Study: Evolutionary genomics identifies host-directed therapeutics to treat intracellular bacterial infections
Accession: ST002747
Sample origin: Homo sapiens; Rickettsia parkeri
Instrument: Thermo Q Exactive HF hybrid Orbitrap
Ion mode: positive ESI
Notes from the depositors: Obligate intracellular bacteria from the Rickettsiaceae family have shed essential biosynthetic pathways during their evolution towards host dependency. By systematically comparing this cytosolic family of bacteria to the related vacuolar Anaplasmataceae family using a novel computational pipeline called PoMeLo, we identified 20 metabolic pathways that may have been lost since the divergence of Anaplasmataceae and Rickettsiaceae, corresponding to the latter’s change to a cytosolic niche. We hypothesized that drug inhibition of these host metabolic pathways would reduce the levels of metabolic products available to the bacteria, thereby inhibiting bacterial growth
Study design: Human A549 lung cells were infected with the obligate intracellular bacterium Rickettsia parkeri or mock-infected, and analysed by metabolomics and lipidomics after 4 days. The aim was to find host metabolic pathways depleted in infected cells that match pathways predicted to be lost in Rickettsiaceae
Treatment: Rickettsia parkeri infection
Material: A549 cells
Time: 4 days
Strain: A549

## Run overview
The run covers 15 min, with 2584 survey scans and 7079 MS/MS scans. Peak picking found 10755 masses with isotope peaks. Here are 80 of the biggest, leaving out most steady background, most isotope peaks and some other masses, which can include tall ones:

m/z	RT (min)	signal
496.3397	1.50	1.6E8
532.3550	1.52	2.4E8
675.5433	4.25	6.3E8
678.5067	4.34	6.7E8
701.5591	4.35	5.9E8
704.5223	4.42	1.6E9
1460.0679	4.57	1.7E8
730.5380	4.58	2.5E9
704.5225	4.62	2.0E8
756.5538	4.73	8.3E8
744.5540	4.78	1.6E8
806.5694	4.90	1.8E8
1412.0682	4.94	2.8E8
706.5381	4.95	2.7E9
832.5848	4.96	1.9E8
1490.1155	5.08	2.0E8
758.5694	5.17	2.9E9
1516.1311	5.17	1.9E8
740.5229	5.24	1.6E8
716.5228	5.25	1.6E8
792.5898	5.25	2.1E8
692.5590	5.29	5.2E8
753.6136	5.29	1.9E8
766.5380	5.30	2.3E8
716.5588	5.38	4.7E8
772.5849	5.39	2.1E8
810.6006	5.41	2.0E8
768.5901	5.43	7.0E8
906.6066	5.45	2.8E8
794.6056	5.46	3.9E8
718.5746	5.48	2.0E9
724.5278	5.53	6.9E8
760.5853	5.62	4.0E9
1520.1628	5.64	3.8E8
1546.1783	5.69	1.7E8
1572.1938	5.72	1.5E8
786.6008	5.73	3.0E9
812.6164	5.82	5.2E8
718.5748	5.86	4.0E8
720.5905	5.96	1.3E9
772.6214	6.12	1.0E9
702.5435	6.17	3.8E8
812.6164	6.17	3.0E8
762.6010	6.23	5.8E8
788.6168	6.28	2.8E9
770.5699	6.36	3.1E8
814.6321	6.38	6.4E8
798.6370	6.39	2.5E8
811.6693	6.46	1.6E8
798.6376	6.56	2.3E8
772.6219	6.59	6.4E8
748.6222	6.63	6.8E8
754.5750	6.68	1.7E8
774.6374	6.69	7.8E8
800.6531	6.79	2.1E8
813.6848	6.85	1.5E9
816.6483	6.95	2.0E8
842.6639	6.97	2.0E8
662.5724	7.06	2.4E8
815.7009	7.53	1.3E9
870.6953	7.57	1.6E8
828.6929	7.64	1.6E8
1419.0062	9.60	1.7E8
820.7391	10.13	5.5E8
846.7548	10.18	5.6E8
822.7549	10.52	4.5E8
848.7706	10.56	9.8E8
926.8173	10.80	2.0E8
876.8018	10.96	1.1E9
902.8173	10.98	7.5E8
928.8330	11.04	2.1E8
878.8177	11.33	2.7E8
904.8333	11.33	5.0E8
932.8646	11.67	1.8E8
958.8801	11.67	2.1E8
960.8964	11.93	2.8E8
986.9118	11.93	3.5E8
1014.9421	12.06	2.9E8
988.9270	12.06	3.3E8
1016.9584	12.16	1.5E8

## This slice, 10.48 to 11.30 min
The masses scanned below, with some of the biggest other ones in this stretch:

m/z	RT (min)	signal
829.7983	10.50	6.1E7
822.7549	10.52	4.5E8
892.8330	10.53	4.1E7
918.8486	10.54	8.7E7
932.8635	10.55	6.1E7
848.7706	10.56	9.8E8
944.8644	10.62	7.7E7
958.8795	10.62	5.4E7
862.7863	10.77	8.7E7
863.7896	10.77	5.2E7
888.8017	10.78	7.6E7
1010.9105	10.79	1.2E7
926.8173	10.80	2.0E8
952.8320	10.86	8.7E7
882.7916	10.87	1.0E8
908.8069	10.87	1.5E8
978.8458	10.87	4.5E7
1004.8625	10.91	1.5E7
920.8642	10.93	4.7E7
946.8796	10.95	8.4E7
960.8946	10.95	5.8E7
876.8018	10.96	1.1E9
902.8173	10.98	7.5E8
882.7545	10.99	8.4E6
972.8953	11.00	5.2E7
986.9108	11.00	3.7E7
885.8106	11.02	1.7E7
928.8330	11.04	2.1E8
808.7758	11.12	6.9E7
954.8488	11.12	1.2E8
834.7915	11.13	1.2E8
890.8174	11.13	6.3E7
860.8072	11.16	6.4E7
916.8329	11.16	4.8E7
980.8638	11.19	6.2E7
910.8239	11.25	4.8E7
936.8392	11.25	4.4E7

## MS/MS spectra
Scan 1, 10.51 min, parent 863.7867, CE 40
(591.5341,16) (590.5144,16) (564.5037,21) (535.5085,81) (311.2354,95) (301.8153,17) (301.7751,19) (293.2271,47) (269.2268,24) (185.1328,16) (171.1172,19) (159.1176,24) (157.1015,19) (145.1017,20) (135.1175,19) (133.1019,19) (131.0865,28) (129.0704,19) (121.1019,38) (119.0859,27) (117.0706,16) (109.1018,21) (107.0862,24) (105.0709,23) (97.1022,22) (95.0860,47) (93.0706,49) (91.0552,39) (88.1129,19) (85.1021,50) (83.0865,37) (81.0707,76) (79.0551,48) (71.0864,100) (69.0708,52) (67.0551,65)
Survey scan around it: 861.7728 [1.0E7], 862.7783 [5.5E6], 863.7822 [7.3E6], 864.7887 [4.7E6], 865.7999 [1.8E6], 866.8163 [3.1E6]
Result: The ion is C54H104NO6+. Estimated probability 0.95. Class: Glycerolipids. The selected precursor is its M+1 isotope peak.

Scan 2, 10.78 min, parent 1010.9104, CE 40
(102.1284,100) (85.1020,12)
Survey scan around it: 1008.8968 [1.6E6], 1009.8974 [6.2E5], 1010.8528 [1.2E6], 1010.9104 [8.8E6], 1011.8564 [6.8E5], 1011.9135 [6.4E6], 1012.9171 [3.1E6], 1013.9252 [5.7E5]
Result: Best ion formula, uncertain: C65H120NO6+. This spectrum alone may not be enough to confirm it. Estimated probability 0.51.
Fragment ions: 85.1020 C6H13+

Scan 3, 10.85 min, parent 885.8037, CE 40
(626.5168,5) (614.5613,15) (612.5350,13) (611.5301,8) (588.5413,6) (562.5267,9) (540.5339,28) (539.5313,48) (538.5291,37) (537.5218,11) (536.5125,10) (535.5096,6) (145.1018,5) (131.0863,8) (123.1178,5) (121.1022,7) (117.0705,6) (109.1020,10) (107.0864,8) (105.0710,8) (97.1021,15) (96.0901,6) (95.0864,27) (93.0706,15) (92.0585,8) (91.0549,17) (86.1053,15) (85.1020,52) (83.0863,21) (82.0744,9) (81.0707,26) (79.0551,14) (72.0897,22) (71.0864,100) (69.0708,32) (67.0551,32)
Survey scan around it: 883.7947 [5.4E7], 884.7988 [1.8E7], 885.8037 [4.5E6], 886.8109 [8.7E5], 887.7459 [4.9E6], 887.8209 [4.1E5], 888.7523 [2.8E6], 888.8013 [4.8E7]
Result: By mass alone: 145.1018 C11H13+, 131.0863 C10H11+, 121.1022 C9H13+, 117.0705 C9H9+, 109.1020 C8H13+, 107.0864 C8H11+, 105.0710 C8H9+, 97.1021 C7H13+, 95.0864 C7H11+, 93.0706 C7H9+, 91.0549 C7H7+, 85.1020 C6H13+, 83.0863 C6H11+, 81.0707 C6H9+, 79.0551 C6H7+, 71.0864 C5H11+, 69.0708 C5H9+, 67.0551 C5H7+.

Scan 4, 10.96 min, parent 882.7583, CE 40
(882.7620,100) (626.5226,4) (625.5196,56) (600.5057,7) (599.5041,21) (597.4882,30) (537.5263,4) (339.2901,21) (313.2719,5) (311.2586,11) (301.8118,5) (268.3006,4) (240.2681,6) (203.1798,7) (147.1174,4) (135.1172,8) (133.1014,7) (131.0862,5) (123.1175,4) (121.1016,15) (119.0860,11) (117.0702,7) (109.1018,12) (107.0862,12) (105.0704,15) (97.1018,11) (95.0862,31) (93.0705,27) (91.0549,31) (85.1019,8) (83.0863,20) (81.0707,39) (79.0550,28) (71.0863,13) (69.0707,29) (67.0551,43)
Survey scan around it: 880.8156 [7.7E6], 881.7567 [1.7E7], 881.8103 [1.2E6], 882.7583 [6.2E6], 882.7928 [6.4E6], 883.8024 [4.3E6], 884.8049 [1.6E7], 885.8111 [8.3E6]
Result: Best ion formula, uncertain: C55H102NaO6+. The spectrum may be mixed.

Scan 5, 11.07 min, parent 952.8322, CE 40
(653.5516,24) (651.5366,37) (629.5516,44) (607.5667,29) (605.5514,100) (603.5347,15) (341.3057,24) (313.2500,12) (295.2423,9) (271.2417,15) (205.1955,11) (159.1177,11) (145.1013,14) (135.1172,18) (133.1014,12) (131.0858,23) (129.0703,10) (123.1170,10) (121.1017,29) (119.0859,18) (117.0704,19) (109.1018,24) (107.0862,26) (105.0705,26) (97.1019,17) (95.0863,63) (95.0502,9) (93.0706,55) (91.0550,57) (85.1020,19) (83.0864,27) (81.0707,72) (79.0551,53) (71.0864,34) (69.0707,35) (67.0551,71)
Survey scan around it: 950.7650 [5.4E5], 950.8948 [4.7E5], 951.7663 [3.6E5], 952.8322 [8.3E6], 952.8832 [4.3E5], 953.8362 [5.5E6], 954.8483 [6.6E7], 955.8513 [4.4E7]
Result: Level 3: TG 58:6 | C61H106O6 | [M+NH4]+. Only the total of carbons and double bonds is known.
Fragment ions: 67.0551 C5H7+; 69.0707 C5H9+; 71.0864 C5H11+; 79.0551 C6H7+; 81.0707 C6H9+; 83.0864 C6H11+; 85.1020 C6H13+; 91.0550 C7H7+; 93.0706 C7H9+; 95.0502 C6H7O+; 95.0863 C7H11+; 97.1019 C7H13+; 105.0705 C8H9+; 107.0862 C8H11+; 109.1018 C8H13+; 117.0704 C9H9+; 119.0859 C9H11+; 121.1017 C9H13+; 123.1170 C9H15+; 129.0703 C10H9+; 131.0858 C10H11+; 133.1014 C10H13+; 135.1172 C10H15+; 145.1013 C11H13+; 159.1177 C12H15+; 205.1955 C15H25+

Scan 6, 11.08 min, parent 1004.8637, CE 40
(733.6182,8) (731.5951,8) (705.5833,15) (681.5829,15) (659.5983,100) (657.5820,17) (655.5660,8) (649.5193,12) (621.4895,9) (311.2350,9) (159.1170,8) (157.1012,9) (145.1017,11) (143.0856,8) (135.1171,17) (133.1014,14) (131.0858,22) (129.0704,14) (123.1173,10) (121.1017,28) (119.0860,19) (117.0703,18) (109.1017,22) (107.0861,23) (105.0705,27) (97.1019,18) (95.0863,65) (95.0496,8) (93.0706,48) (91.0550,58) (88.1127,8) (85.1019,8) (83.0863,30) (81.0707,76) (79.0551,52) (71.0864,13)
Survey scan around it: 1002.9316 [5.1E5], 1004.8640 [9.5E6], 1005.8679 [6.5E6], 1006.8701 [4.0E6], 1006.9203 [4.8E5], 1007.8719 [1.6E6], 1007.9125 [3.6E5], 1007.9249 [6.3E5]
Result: Lipid: TG 62:8 (C65H110O6, [M+NH4]+).
Fragment ions: 71.0864 C5H11+; 79.0551 C6H7+; 81.0707 C6H9+; 83.0863 C6H11+; 85.1019 C6H13+; 88.1127 C5H14N+; 91.0550 C7H7+; 93.0706 C7H9+; 95.0496 C6H7O+; 95.0863 C7H11+; 97.1019 C7H13+; 105.0705 C8H9+; 107.0861 C8H11+; 109.1017 C8H13+; 117.0703 C9H9+; 119.0860 C9H11+; 121.1017 C9H13+; 123.1173 C9H15+; 129.0704 C10H9+; 131.0858 C10H11+; 133.1014 C10H13+; 135.1171 C10H15+; 143.0856 C11H11+; 145.1017 C11H13+; 159.1170 C12H15+; 733.6182 C49H81O4+

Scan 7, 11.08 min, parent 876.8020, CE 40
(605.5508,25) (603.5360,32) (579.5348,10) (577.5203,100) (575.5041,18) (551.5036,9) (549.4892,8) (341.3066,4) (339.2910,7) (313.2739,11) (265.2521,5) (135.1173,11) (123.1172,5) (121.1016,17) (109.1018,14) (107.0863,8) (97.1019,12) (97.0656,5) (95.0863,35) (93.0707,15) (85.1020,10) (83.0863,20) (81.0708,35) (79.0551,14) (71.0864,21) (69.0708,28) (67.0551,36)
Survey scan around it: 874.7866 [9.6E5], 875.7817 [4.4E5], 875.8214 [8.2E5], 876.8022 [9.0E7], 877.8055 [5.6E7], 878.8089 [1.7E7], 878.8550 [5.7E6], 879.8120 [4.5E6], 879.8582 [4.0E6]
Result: Lipid: TG 52:2 (C55H102O6, [M+NH4]+).
Fragment ions: 67.0551 C5H7+; 69.0708 C5H9+; 71.0864 C5H11+; 79.0551 C6H7+; 81.0708 C6H9+; 83.0863 C6H11+; 85.1020 C6H13+; 93.0707 C7H9+; 95.0863 C7H11+; 97.0656 C6H9O+; 97.1019 C7H13+; 107.0863 C8H11+; 109.1018 C8H13+; 121.1016 C9H13+; 123.1172 C9H15+; 135.1173 C10H15+; 339.2910 C21H39O3+; 341.3066 C21H41O3+

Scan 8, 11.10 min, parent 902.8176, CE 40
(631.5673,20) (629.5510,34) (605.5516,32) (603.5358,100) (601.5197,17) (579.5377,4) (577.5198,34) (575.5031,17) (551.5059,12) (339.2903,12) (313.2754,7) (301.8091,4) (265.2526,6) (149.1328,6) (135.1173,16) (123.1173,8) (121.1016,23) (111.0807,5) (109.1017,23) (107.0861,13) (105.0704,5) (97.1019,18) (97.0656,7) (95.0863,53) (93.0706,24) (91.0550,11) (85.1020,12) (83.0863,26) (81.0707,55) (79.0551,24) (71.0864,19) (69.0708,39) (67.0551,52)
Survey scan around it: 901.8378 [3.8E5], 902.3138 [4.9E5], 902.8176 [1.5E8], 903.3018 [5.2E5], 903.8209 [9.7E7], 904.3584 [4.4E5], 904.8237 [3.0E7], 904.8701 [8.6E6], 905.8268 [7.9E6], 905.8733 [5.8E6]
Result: Lipid: TG 54:3 (C57H104O6, [M+NH4]+). Sum composition; the individual chains are not resolved.
Fragment ions: 67.0551 C5H7+; 69.0708 C5H9+; 71.0864 C5H11+; 79.0551 C6H7+; 81.0707 C6H9+; 83.0863 C6H11+; 85.1020 C6H13+; 91.0550 C7H7+; 93.0706 C7H9+; 95.0863 C7H11+; 97.0656 C6H9O+; 97.1019 C7H13+; 105.0704 C8H9+; 107.0861 C8H11+; 109.1017 C8H13+; 111.0807 C7H11O+; 121.1016 C9H13+; 123.1173 C9H15+; 135.1173 C10H15+; 149.1328 C11H17+; 313.2754 C19H37O3+; 551.5059 C35H67O4+; 579.5377 C37H71O4+

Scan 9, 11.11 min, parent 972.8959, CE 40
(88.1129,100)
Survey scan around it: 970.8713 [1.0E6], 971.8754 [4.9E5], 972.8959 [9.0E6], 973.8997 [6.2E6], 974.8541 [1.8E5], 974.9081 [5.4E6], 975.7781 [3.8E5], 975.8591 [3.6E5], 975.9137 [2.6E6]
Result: The ion is C62H118NO6+. Estimated probability 0.91. Class: Glycerolipids.

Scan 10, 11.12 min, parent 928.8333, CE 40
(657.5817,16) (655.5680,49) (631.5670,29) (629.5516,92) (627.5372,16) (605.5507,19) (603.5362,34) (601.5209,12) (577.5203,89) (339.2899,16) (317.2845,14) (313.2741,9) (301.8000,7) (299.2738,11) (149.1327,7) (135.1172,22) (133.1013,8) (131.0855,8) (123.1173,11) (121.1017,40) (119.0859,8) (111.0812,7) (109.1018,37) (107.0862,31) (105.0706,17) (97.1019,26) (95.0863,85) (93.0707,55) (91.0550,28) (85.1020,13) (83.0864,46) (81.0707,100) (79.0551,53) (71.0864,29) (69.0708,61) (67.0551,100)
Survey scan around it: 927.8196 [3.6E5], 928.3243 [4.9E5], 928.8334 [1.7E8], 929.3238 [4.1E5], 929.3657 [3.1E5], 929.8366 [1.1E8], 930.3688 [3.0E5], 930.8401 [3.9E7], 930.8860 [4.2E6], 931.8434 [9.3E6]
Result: Level 3: TG 56:4 | C59H106O6 | [M+NH4]+.
Fragment ions: 67.0551 C5H7+; 69.0708 C5H9+; 71.0864 C5H11+; 79.0551 C6H7+; 81.0707 C6H9+; 83.0864 C6H11+; 85.1020 C6H13+; 91.0550 C7H7+; 93.0707 C7H9+; 95.0863 C7H11+; 97.1019 C7H13+; 105.0706 C8H9+; 107.0862 C8H11+; 109.1018 C8H13+; 111.0812 C7H11O+; 119.0859 C9H11+; 121.1017 C9H13+; 123.1173 C9H15+; 131.0855 C10H11+; 133.1013 C10H13+; 135.1172 C10H15+; 149.1327 C11H17+; 601.5209 C39H69O4+; 627.5372 C41H71O4+; 655.5680 C43H75O4+

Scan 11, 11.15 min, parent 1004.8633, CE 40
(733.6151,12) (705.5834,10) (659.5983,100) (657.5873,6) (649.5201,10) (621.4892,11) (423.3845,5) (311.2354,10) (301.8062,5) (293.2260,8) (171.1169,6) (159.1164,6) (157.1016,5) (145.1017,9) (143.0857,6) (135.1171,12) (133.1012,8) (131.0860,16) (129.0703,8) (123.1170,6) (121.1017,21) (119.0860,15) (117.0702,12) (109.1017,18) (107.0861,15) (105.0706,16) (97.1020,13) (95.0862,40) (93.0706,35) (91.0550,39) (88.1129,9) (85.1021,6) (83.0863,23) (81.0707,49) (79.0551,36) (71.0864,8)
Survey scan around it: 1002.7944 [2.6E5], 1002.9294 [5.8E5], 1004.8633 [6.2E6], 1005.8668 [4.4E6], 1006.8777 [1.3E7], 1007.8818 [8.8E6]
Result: Lipid: TG 62:8 (C65H110O6, [M+NH4]+). Sum composition; the individual chains are not resolved.
Fragment ions: 71.0864 C5H11+; 79.0551 C6H7+; 81.0707 C6H9+; 83.0863 C6H11+; 85.1021 C6H13+; 88.1129 C5H14N+; 91.0550 C7H7+; 93.0706 C7H9+; 95.0862 C7H11+; 97.1020 C7H13+; 105.0706 C8H9+; 107.0861 C8H11+; 109.1017 C8H13+; 117.0702 C9H9+; 119.0860 C9H11+; 121.1017 C9H13+; 123.1170 C9H15+; 129.0703 C10H9+; 131.0860 C10H11+; 133.1012 C10H13+; 135.1171 C10H15+; 143.0857 C11H11+; 145.1017 C11H13+; 157.1016 C12H13+; 657.5873 C43H77O4+

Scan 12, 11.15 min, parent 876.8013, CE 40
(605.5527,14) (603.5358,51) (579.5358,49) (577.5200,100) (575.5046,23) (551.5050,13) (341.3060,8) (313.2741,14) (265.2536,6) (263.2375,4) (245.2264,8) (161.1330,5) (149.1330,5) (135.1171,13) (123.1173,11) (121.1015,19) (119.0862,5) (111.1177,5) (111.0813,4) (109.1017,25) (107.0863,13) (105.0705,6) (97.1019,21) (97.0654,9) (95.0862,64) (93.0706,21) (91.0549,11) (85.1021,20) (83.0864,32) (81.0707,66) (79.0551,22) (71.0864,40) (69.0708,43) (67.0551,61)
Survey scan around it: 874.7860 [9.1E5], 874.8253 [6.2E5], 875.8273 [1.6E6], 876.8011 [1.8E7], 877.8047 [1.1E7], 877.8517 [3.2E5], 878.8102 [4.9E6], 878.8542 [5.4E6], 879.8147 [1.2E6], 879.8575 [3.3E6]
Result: triacylglycerol; TG 52:2; C55H102O6; [M+NH4]+. Sum composition; the individual chains are not resolved.
Fragment ions: 67.0551 C5H7+; 69.0708 C5H9+; 71.0864 C5H11+; 79.0551 C6H7+; 81.0707 C6H9+; 83.0864 C6H11+; 85.1021 C6H13+; 91.0549 C7H7+; 93.0706 C7H9+; 95.0862 C7H11+; 97.0654 C6H9O+; 97.1019 C7H13+; 105.0705 C8H9+; 107.0863 C8H11+; 109.1017 C8H13+; 111.0813 C7H11O+; 111.1177 C8H15+; 119.0862 C9H11+; 121.1015 C9H13+; 123.1173 C9H15+; 135.1171 C10H15+; 149.1330 C11H17+; 161.1330 C12H17+; 265.2536 C18H33O+; 605.5527 C39H73O4+

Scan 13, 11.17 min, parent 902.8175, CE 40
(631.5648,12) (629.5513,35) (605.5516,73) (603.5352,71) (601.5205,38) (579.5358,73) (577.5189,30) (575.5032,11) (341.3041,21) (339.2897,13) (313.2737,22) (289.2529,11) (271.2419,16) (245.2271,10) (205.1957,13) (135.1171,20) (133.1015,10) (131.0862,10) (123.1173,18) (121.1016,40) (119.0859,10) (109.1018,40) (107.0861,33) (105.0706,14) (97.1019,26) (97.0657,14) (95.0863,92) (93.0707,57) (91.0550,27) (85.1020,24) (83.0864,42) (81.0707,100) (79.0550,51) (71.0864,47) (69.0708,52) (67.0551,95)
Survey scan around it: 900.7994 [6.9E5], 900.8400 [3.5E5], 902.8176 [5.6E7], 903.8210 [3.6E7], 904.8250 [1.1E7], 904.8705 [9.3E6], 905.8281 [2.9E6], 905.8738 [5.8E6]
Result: Lipid: TG 54:3 (C57H104O6, [M+NH4]+).
Fragment ions: 67.0551 C5H7+; 69.0708 C5H9+; 71.0864 C5H11+; 79.0550 C6H7+; 81.0707 C6H9+; 83.0864 C6H11+; 85.1020 C6H13+; 91.0550 C7H7+; 93.0707 C7H9+; 95.0863 C7H11+; 97.0657 C6H9O+; 97.1019 C7H13+; 105.0706 C8H9+; 107.0861 C8H11+; 109.1018 C8H13+; 119.0859 C9H11+; 121.1016 C9H13+; 123.1173 C9H15+; 131.0862 C10H11+; 133.1015 C10H13+; 135.1171 C10H15+; 205.1957 C15H25+; 245.2271 C18H29+

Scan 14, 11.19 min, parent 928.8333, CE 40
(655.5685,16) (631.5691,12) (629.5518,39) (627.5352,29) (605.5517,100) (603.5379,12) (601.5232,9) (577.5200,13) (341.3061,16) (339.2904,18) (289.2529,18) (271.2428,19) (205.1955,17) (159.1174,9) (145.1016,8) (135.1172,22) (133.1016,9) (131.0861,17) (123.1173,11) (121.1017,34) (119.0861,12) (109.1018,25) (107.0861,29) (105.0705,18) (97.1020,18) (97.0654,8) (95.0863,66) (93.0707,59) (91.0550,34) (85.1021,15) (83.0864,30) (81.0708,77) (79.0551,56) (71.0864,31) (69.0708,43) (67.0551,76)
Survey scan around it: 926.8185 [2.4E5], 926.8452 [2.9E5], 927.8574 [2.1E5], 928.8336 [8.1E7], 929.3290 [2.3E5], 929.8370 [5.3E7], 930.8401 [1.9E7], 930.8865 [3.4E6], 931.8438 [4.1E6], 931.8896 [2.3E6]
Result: [M+NH4]+ of TG 56:4, C59H106O6 (rule-based lipid annotation).
Fragment ions: 67.0551 C5H7+; 69.0708 C5H9+; 71.0864 C5H11+; 79.0551 C6H7+; 81.0708 C6H9+; 83.0864 C6H11+; 85.1021 C6H13+; 91.0550 C7H7+; 93.0707 C7H9+; 95.0863 C7H11+; 97.0654 C6H9O+; 97.1020 C7H13+; 105.0705 C8H9+; 107.0861 C8H11+; 109.1018 C8H13+; 119.0861 C9H11+; 121.1017 C9H13+; 123.1173 C9H15+; 131.0861 C10H11+; 133.1016 C10H13+; 135.1172 C10H15+; 145.1016 C11H13+; 159.1174 C12H15+; 205.1955 C15H25+; 271.2428 C20H31+; 341.3061 C21H41O3+; 601.5232 C39H69O4+; 603.5379 C39H71O4+; 631.5691 C41H75O4+; 655.5685 C43H75O4+

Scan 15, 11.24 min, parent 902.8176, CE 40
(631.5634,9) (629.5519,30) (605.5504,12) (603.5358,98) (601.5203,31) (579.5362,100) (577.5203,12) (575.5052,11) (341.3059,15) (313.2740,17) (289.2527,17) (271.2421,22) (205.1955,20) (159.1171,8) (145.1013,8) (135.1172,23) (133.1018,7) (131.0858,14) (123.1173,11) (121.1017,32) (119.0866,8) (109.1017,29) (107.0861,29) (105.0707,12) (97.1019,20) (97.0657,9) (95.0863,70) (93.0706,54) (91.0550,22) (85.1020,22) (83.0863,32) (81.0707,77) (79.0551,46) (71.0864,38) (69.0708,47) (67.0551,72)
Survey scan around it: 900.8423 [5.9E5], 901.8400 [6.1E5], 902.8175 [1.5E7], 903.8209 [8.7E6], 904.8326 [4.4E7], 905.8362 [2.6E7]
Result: Level 3: TG 54:3 | C57H104O6 | [M+NH4]+. Sum composition; the individual chains are not resolved.
Fragment ions: 67.0551 C5H7+; 69.0708 C5H9+; 71.0864 C5H11+; 79.0551 C6H7+; 81.0707 C6H9+; 83.0863 C6H11+; 85.1020 C6H13+; 91.0550 C7H7+; 93.0706 C7H9+; 95.0863 C7H11+; 97.0657 C6H9O+; 97.1019 C7H13+; 105.0707 C8H9+; 107.0861 C8H11+; 109.1017 C8H13+; 119.0866 C9H11+; 121.1017 C9H13+; 123.1173 C9H15+; 131.0858 C10H11+; 133.1018 C10H13+; 135.1172 C10H15+; 145.1013 C11H13+; 159.1171 C12H15+; 205.1955 C15H25+; 575.5052 C37H67O4+

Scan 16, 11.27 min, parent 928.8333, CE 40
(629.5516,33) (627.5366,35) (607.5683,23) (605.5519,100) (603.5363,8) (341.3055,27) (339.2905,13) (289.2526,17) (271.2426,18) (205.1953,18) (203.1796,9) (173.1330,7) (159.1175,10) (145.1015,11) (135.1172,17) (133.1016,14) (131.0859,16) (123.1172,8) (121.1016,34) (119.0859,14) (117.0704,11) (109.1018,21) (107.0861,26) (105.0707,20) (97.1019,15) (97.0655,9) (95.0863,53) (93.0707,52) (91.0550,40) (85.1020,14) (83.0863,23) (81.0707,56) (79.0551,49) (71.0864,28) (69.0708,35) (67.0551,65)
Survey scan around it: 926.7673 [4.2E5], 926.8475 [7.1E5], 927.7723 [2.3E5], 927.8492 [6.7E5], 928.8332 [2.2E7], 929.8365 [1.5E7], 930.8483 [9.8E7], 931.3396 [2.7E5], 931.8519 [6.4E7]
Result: triacylglycerol; TG 56:4; C59H106O6; [M+NH4]+.
Fragment ions: 67.0551 C5H7+; 69.0708 C5H9+; 71.0864 C5H11+; 79.0551 C6H7+; 81.0707 C6H9+; 83.0863 C6H11+; 85.1020 C6H13+; 91.0550 C7H7+; 93.0707 C7H9+; 95.0863 C7H11+; 97.0655 C6H9O+; 97.1019 C7H13+; 105.0707 C8H9+; 107.0861 C8H11+; 109.1018 C8H13+; 117.0704 C9H9+; 119.0859 C9H11+; 121.1016 C9H13+; 123.1172 C9H15+; 131.0859 C10H11+; 133.1016 C10H13+; 135.1172 C10H15+; 145.1015 C11H13+; 159.1175 C12H15+; 173.1330 C13H17+; 339.2905 C21H39O3+; 607.5683 C39H75O4+

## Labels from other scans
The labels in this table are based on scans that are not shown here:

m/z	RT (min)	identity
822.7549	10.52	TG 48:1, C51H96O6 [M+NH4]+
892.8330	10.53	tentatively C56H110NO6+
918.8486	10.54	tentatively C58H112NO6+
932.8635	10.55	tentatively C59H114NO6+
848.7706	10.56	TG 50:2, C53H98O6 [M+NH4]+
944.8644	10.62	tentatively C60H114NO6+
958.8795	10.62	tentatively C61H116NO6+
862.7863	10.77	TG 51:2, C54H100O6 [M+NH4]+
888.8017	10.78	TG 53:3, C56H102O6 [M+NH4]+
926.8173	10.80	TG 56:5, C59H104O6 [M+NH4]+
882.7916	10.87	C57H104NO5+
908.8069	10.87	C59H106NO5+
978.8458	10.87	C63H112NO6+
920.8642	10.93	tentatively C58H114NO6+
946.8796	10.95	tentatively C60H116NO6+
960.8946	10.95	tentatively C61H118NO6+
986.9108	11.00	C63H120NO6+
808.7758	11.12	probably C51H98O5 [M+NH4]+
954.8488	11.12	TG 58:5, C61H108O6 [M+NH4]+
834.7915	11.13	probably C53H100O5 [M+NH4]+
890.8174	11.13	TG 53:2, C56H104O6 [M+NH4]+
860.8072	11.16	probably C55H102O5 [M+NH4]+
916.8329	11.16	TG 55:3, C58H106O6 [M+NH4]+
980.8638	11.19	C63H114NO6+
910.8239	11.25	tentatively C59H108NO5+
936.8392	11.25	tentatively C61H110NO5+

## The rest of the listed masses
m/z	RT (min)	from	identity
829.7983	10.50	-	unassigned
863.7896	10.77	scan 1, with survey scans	probably an isotope peak of 862.7863
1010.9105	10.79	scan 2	tentatively C65H120NO6+
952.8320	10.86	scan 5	TG 58:6, C61H106O6 [M+NH4]+
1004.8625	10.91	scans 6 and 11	TG 62:8, C65H110O6 [M+NH4]+
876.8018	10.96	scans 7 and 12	TG 52:2, C55H102O6 [M+NH4]+
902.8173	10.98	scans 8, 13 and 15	TG 54:3, C57H104O6 [M+NH4]+
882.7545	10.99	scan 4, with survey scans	probably an isotope peak of 881.7567
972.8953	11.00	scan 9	C62H118NO6+
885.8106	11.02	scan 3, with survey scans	probably an isotope peak of 884.8063
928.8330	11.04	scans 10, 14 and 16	TG 56:4, C59H106O6 [M+NH4]+